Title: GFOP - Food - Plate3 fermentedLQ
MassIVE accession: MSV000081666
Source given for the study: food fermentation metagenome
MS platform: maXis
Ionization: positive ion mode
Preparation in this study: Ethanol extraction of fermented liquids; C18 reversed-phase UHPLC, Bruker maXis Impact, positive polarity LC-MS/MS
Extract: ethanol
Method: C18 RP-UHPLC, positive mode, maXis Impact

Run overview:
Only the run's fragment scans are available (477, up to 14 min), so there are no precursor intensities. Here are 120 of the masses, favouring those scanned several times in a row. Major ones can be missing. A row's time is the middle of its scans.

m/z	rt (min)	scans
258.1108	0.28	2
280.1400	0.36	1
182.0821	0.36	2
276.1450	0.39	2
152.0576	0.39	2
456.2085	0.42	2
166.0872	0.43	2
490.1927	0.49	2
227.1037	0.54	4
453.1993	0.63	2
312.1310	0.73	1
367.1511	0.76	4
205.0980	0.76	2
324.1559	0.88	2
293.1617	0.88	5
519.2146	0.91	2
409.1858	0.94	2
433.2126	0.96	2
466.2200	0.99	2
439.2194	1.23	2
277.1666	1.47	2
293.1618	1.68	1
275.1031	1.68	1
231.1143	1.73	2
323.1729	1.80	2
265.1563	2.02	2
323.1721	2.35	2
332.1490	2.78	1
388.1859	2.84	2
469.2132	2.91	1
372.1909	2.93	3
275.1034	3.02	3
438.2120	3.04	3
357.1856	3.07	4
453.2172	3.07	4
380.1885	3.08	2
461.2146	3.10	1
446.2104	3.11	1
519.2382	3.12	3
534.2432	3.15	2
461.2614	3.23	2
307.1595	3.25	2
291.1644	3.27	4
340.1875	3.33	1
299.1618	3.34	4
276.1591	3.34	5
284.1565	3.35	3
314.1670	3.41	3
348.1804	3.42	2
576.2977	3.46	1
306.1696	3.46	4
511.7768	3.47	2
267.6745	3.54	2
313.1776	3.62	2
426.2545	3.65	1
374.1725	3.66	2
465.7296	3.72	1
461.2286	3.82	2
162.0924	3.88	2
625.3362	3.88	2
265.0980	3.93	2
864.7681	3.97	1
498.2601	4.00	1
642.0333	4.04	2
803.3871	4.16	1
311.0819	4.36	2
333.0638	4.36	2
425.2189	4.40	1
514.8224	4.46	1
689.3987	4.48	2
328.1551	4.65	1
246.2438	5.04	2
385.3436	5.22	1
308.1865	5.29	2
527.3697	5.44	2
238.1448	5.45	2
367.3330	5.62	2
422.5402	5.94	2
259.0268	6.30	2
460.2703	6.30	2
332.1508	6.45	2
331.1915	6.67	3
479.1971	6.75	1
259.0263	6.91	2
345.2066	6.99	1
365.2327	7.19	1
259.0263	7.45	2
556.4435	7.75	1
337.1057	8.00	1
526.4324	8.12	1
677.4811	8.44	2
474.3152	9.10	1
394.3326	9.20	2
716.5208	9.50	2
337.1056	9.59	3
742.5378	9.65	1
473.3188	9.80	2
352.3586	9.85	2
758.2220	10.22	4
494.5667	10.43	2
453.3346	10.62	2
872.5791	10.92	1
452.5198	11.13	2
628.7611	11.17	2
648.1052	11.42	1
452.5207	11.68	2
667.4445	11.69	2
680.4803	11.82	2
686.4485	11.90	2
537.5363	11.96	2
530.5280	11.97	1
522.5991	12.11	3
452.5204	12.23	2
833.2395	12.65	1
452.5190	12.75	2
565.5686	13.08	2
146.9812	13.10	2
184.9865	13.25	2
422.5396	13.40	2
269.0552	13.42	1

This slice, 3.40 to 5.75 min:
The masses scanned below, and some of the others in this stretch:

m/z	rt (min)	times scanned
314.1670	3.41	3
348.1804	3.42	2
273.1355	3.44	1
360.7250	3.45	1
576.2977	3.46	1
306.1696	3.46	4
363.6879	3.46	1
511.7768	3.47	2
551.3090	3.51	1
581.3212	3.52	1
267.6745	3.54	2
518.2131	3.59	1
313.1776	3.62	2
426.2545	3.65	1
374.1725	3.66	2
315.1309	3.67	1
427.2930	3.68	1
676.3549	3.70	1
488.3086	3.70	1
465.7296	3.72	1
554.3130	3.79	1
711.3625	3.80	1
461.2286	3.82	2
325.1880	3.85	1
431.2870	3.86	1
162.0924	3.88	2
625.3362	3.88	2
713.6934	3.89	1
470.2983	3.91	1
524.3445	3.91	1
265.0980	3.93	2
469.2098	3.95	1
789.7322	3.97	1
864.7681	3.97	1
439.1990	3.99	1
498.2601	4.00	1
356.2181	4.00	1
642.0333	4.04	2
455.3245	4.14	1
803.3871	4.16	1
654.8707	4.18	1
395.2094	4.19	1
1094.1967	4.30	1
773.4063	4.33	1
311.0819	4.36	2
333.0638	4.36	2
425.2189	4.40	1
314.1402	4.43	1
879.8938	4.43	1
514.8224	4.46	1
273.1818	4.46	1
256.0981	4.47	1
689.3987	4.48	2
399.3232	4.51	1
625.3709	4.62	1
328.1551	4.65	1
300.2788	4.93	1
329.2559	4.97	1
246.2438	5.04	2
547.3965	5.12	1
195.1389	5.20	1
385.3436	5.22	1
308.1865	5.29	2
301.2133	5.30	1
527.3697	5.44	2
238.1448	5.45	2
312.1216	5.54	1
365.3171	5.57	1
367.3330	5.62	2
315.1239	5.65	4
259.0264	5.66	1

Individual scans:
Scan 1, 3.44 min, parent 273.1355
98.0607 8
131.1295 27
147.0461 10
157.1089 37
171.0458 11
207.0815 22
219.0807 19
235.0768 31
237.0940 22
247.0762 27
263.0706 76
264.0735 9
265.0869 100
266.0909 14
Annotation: Reads as metal adduct ion. Estimated probability 0.51.

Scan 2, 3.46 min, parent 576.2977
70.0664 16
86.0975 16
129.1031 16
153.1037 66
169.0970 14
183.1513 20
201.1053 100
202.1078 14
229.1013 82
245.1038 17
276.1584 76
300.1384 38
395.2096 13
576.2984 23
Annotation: Fragments with one fitting formula: 153.1037 C8H13N2O+, 86.0975 C5H12N+, 70.0664 C4H8N+.

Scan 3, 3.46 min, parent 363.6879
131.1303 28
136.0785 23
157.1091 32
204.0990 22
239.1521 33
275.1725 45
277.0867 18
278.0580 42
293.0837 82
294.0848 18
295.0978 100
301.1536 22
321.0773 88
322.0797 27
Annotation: Fragments with one fitting formula: 157.1091 C6H13N4O+, 131.1303 C5H15N4+.

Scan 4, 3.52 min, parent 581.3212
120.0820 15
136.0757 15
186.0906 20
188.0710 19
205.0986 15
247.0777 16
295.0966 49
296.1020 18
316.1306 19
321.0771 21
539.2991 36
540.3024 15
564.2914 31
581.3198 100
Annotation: [M+H]+ of C29H40N8O5, probably Hordatine B, COc1cc(C=CC(=O)NCCCCNC(=N)N)cc2c1OC(c1ccc(O)cc1)C2C(=O)NCCCCNC(=N)N. Estimated probability 0.73.
Structure candidates for C29H40N8O5 [M+H]+, most likely first:
Hordatine B, COc1cc(C=CC(=O)NCCCCNC(=N)N)cc2c1OC(c1ccc(O)cc1)C2C(=O)NCCCCNC(=N)N 73%
not listed 27%
Peak assignments:
120.0820 C8H10N+
136.0757 C8H10NO+
188.0710 C11H10NO2+
205.0986 C11H13N2O2+
247.0777 C17H11O2+
539.2991 C28H39N6O5+

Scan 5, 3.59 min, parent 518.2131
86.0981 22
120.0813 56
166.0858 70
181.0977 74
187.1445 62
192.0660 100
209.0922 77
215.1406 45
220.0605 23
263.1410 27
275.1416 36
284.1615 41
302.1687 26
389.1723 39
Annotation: Losses from the precursor: C5H7NO3 to 389.1723. Fragments with one fitting formula: 120.0813 C8H10N+.

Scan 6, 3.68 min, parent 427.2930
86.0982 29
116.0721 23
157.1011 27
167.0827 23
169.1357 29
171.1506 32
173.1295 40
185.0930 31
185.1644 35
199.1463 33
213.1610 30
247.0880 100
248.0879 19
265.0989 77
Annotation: Best ion formula, uncertain: C21H39N4O5+.

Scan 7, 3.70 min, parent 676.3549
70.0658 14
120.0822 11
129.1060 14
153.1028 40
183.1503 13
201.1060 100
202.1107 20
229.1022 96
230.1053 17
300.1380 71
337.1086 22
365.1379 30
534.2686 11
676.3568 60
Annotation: Fragments with one fitting formula: 120.0822 C8H10N+, 70.0658 C4H8N+.

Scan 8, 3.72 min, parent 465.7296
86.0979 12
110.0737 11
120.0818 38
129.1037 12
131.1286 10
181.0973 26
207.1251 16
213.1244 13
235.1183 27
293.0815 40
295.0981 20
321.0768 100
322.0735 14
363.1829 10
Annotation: Fragments with one fitting formula: 129.1037 C6H13N2O+, 120.0818 C8H10N+, 86.0979 C5H12N+.

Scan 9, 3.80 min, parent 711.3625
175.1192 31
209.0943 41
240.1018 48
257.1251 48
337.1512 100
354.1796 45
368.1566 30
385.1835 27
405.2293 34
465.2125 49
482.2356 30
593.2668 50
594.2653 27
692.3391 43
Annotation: No annotation.

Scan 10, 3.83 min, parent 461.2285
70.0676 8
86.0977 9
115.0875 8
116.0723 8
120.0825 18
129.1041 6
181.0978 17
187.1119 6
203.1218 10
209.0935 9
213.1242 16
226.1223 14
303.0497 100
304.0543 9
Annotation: Fragments with one fitting formula: 120.0825 C8H10N+, 115.0875 C5H11N2O+, 86.0977 C5H12N+.

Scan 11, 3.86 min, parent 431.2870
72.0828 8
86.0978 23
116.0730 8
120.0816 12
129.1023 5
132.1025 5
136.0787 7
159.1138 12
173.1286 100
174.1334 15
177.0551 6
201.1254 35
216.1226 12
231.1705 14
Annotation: Ion C20H39N4O6+, likely [M+H]+ of C20H38N4O6; structure open. Estimated probability 0.85.
Peak assignments:
86.0978 C5H12N+
120.0816 C8H10N+
129.1023 C6H13N2O+
132.1025 C6H14NO2+
159.1138 C7H15N2O2+
173.1286 C8H17N2O2+
177.0551 C10H9O3+
201.1254 C9H17N2O3+
231.1705 C11H23N2O3+

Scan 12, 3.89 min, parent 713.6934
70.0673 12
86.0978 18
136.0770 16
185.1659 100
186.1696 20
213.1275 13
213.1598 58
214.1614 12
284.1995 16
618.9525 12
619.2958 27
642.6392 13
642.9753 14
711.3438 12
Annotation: Fragments with one fitting formula: 136.0770 C8H10NO+, 86.0978 C5H12N+.

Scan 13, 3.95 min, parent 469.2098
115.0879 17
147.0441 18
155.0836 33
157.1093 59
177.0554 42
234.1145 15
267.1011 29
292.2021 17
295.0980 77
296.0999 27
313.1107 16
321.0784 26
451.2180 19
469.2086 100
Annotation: Reads as calcium adduct ion (CaC18H36N3O7Na+). Estimated probability 0.50.

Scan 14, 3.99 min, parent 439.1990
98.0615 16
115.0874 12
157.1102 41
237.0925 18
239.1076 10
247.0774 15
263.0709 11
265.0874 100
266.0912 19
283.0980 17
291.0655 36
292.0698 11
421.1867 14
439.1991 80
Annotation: [M+H]+ of C23H26N4O5; a weak lead is NC(N)=NCCCCNC(=O)C1c2cc(C=CC(=O)O)ccc2OC1c1ccc(O)cc1 or something close to it. Estimated probability 0.51.
Structure candidates for C23H26N4O5 [M+H]+, most likely first:
NC(N)=NCCCCNC(=O)C1c2cc(C=CC(=O)O)ccc2OC1c1ccc(O)cc1 38%
NC(N)=NCCCCNC(=O)C=Cc1ccc2c(c1)C(C(=O)O)C(c1ccc(O)cc1)O2 7%
N=C(N)NCCCCNC(=O)C1C(=Cc2ccc(O)cc2)C(=O)OC1c1ccc(O)cc1 (in silico) 3%
not listed 52%
Peak assignments:
98.0615 C5H8NO+
115.0874 C5H11N2O+
157.1102 C6H13N4O+
237.0925 C16H13O2+
239.1076 C16H15O2+
247.0774 C17H11O2+
265.0874 C17H13O3+
283.0980 C17H15O4+
439.1991 C23H27N4O5+ (precursor)

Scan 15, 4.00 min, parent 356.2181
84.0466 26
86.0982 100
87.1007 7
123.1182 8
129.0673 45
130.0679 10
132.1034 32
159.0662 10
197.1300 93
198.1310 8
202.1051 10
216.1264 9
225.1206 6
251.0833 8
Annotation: Fragments with one fitting formula: 132.1034 C6H14NO2+, 123.1182 C9H15+.

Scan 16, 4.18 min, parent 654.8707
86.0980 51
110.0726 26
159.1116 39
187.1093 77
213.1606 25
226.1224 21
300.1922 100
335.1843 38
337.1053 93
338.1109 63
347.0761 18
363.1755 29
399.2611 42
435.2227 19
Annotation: No annotation.

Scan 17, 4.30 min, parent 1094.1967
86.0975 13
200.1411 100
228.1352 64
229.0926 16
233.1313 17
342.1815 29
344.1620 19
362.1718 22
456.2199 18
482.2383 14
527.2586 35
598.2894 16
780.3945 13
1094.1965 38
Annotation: Fragments with one fitting formula: 86.0975 C5H12N+.

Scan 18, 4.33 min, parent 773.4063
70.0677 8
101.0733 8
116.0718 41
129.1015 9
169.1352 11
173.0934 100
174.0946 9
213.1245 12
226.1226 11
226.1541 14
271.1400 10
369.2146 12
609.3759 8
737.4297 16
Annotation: Losses from the precursor: HCl to 737.4297. Fragments with one fitting formula: 169.1352 C9H17N2O+, 116.0718 C5H10NO2+.

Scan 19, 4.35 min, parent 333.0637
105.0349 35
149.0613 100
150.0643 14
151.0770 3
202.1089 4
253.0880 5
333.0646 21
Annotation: [M+Na]+ of C12H14N4O4S, probably Sulfadimethoxine, COc1cc(NS(=O)(=O)c2ccc(N)cc2)nc(OC)n1. This ion alone may not settle the call. Estimated probability 0.74.
Peak assignments:
105.0349 C7H5O+
149.0613 C9H9O2+
333.0646 C12H14N4NaO4S+ (precursor)

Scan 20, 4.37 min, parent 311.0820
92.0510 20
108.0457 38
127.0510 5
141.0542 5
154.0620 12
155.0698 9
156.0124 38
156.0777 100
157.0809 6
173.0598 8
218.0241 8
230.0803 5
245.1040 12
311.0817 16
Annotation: Appears at about the same time as scan 19, and together they fit one molecule, C12H14N4O4S, as [M+Na]+ there and [M+H]+ here. [M+H]+ of C12H14N4O4S, probably Sulfadimethoxine, COc1cc(NS(=O)(=O)c2ccc(N)cc2)nc(OC)n1. Estimated probability 0.79.
Structure candidates for C12H14N4O4S [M+H]+, most likely first:
Sulfadimethoxine, COc1cc(NS(=O)(=O)c2ccc(N)cc2)nc(OC)n1 79%
sulphamoprine, COc1cc(OC)nc(NS(=O)(=O)c2ccc(N)cc2)n1 9%
Sulfadoxine, COc1ncnc(NS(=O)(=O)c2ccc(N)cc2)c1OC 5%
not listed 7%
Peak assignments:
92.0510 C6H6N+
108.0457 C6H6NO+
127.0510 C5H7N2O2+
154.0620 C6H8N3O2+
156.0124 C6H6NO2S+
156.0777 C6H10N3O2+
218.0241 C6H8N3O4S+
245.1040 C12H13N4O2+
311.0817 C12H15N4O4S+ (precursor)

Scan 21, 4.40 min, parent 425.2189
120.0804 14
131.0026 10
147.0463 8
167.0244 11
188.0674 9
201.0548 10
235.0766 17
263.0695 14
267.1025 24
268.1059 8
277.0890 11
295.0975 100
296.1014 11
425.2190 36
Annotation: Ion C23H29N4O4+, likely [M+H]+ of C23H28N4O4; structure open. Estimated probability 0.85.
Peak assignments:
188.0674 C6H10N3O4+
235.0766 C16H11O2+
263.0695 C15H9N3O2+•
267.1025 C17H15O3+
277.0890 C18H13O3+
295.0975 C18H15O4+
425.2190 C23H29N4O4+ (precursor)

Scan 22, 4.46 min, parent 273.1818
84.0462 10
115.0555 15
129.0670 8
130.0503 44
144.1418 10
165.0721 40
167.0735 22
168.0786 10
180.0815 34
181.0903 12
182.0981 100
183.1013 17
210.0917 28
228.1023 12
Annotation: The ion is C13H25N2O4+. Much of the strong signal is not assigned to this ion.

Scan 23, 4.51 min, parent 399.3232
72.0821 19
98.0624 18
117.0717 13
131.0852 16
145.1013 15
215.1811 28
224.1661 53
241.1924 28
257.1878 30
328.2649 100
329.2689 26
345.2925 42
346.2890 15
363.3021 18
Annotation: Ion C22H43N2O4+, likely [M+H]+ of C22H42N2O4; structure open. Estimated probability 0.88.
Peak assignments:
72.0821 C4H10N+
145.1013 C11H13+
215.1811 C16H23+
224.1661 C13H22NO2+
241.1924 C13H25N2O2+
257.1878 C13H25N2O3+
328.2649 C22H34NO+
345.2925 C22H37N2O+
363.3021 C22H39N2O2+

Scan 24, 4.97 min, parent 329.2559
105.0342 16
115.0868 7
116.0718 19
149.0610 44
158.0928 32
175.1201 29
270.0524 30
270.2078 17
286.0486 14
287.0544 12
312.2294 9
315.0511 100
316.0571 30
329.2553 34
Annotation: Ion C16H33N4O3+, likely [M+H]+ of C16H32N4O3; structure open.

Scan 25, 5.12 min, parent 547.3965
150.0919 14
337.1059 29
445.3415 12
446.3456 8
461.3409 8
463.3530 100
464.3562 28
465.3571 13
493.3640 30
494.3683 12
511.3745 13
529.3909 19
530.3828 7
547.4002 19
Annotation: Ion C28H55N2O8+, likely [M+H]+ of C28H54N2O8; structure open. Estimated probability 0.89.
Peak assignments:
150.0919 C9H12NO+
461.3409 C27H45N2O4+
511.3745 C28H51N2O6+
529.3909 C28H53N2O7+
547.4002 C28H55N2O8+ (precursor)

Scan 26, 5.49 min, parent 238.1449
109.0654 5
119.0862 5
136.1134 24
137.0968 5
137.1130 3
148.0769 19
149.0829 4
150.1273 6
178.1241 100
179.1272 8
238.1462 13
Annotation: Ion C13H20NO3+, likely [M+H]+ of C13H19NO3; structure open. Estimated probability 0.85.
Peak assignments:
109.0654 C7H9O+
119.0862 C9H11+
136.1134 C9H14N+
137.0968 C9H13O+
148.0769 C9H10NO+
178.1241 C11H16NO+
238.1462 C13H20NO3+ (precursor)

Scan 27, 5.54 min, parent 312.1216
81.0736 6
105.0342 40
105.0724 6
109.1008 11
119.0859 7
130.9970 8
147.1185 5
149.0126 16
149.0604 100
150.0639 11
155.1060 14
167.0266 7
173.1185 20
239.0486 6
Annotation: Best ion formula, uncertain: C16H19NNaO4+. Estimated probability 0.71.
Peak assignments:
105.0342 C7H5O+
119.0859 C9H11+
147.1185 C11H15+
149.0604 C9H9O2+

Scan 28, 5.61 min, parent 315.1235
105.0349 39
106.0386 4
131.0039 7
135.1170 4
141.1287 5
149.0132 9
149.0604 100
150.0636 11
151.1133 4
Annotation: [M+H]+ of C18H18O5; best candidate, uncertain: Diethylene glycol dibenzoate, O=C(OCCOCCOC(=O)c1ccccc1)c1ccccc1. Estimated probability 0.69.
Structure candidates for C18H18O5 [M+H]+, most likely first:
Diethylene glycol dibenzoate, O=C(OCCOCCOC(=O)c1ccccc1)c1ccccc1 69%
not listed 31%
Peak assignments:
105.0349 C7H5O+
149.0604 C9H9O2+

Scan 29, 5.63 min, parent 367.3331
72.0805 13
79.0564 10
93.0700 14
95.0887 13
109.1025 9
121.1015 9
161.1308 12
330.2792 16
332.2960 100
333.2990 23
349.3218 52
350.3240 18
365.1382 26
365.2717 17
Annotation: Candidate ion formulas, none certain: C22H43N2O2+, score 0.90. Top candidate: [M+H]+ of C22H42N2O2. Under C22H43N2O2+: fragment formulas: 349.3218 C22H41N2O+, 332.2960 C22H38NO+, 121.1015 C9H13+, 109.1025 C8H13+, 93.0700 C7H9+, 72.0805 C4H10N+. Losses from the precursor: H2O to 349.3218, H2O + NH3 to 332.2960.

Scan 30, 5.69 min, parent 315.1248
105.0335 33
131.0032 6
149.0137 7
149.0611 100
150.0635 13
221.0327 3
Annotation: [M+H]+ of C18H18O5; best candidate, uncertain: Diethylene glycol dibenzoate, O=C(OCCOCCOC(=O)c1ccccc1)c1ccccc1. Estimated probability 0.69.
Structure candidates for C18H18O5 [M+H]+, most likely first:
Diethylene glycol dibenzoate, O=C(OCCOCCOC(=O)c1ccccc1)c1ccccc1 69%
not listed 31%
Peak assignments:
105.0335 C7H5O+
149.0611 C9H9O2+

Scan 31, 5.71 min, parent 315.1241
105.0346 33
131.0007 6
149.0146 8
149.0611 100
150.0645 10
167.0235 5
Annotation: [M+H]+ of C18H18O5; best candidate, uncertain: Diethylene glycol dibenzoate, O=C(OCCOCCOC(=O)c1ccccc1)c1ccccc1. Estimated probability 0.69.
Structure candidates for C18H18O5 [M+H]+, most likely first:
Diethylene glycol dibenzoate, O=C(OCCOCCOC(=O)c1ccccc1)c1ccccc1 69%
not listed 31%
Peak assignments:
105.0346 C7H5O+
149.0611 C9H9O2+

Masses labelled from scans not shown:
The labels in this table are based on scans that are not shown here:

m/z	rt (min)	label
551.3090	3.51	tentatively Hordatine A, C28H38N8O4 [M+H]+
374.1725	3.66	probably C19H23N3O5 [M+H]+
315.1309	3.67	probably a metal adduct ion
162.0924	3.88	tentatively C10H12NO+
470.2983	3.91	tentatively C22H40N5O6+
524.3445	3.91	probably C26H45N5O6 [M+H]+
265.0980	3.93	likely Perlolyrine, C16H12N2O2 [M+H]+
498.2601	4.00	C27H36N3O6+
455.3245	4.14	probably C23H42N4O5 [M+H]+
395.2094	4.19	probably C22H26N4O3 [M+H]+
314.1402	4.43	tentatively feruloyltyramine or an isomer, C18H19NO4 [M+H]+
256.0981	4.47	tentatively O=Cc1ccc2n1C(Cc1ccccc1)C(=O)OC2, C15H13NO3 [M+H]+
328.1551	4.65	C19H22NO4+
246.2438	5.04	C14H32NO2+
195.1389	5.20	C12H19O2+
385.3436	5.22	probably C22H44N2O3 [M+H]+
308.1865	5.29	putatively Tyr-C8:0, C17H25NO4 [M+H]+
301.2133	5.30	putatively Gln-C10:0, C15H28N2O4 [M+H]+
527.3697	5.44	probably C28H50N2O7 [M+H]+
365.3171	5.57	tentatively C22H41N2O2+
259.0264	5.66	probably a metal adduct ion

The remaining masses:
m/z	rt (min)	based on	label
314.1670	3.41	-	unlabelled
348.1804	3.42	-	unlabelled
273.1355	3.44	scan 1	probably a metal adduct ion
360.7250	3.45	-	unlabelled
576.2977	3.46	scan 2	unlabelled
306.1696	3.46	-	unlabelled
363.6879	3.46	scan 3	unlabelled
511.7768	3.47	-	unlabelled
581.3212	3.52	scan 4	likely Hordatine B, C29H40N8O5 [M+H]+
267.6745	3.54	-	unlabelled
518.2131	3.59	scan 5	unlabelled
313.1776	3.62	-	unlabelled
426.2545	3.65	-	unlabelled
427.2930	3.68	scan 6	tentatively C21H39N4O5+
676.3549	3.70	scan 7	unlabelled
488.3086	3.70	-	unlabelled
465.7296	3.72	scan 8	unlabelled
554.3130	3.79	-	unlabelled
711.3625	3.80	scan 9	unlabelled
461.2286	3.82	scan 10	unlabelled
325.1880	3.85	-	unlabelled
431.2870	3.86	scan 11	probably C20H38N4O6 [M+H]+
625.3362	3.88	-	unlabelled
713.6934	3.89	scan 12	unlabelled
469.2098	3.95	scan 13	probably a calcium adduct ion
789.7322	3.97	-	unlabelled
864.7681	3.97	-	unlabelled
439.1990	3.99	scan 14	tentatively NC(N)=NCCCCNC(=O)C1c2cc(C=CC(=O)O)ccc2OC1c1ccc(O)cc1 or an isomer, C23H26N4O5 [M+H]+
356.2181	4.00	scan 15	unlabelled
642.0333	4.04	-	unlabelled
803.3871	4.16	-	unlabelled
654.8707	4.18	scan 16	unlabelled
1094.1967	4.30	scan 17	unlabelled
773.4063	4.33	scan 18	unlabelled
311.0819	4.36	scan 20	likely Sulfadimethoxine, C12H14N4O4S [M+H]+, often an added standard
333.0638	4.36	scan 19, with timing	probably [M+Na]+ of the molecule that gives 311.0819 (likely Sulfadimethoxine), often an added standard
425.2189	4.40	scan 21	probably C23H28N4O4 [M+H]+
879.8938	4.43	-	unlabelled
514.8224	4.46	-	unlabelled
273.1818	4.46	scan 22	probably C13H25N2O4+ (the spectrum may be mixed)
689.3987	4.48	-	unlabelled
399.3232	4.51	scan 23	probably C22H42N2O4 [M+H]+
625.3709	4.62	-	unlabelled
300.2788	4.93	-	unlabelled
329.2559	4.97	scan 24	probably C16H32N4O3 [M+H]+
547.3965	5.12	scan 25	probably C28H54N2O8 [M+H]+
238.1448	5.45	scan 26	probably C13H19NO3 [M+H]+
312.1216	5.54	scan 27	tentatively C16H19NNaO4+
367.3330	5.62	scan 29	unlabelled
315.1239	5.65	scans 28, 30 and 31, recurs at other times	tentatively Diethylene glycol dibenzoate, C18H18O5 [M+H]+, usually a lab contaminant (perhaps background, or a peak's tail)

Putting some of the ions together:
- At 4.36 min, 2 masses probably come from one molecule, likely Sulfadimethoxine (C12H14N4O4S), often an added standard: 311.0819 [M+H]+ and 333.0638 [M+Na]+.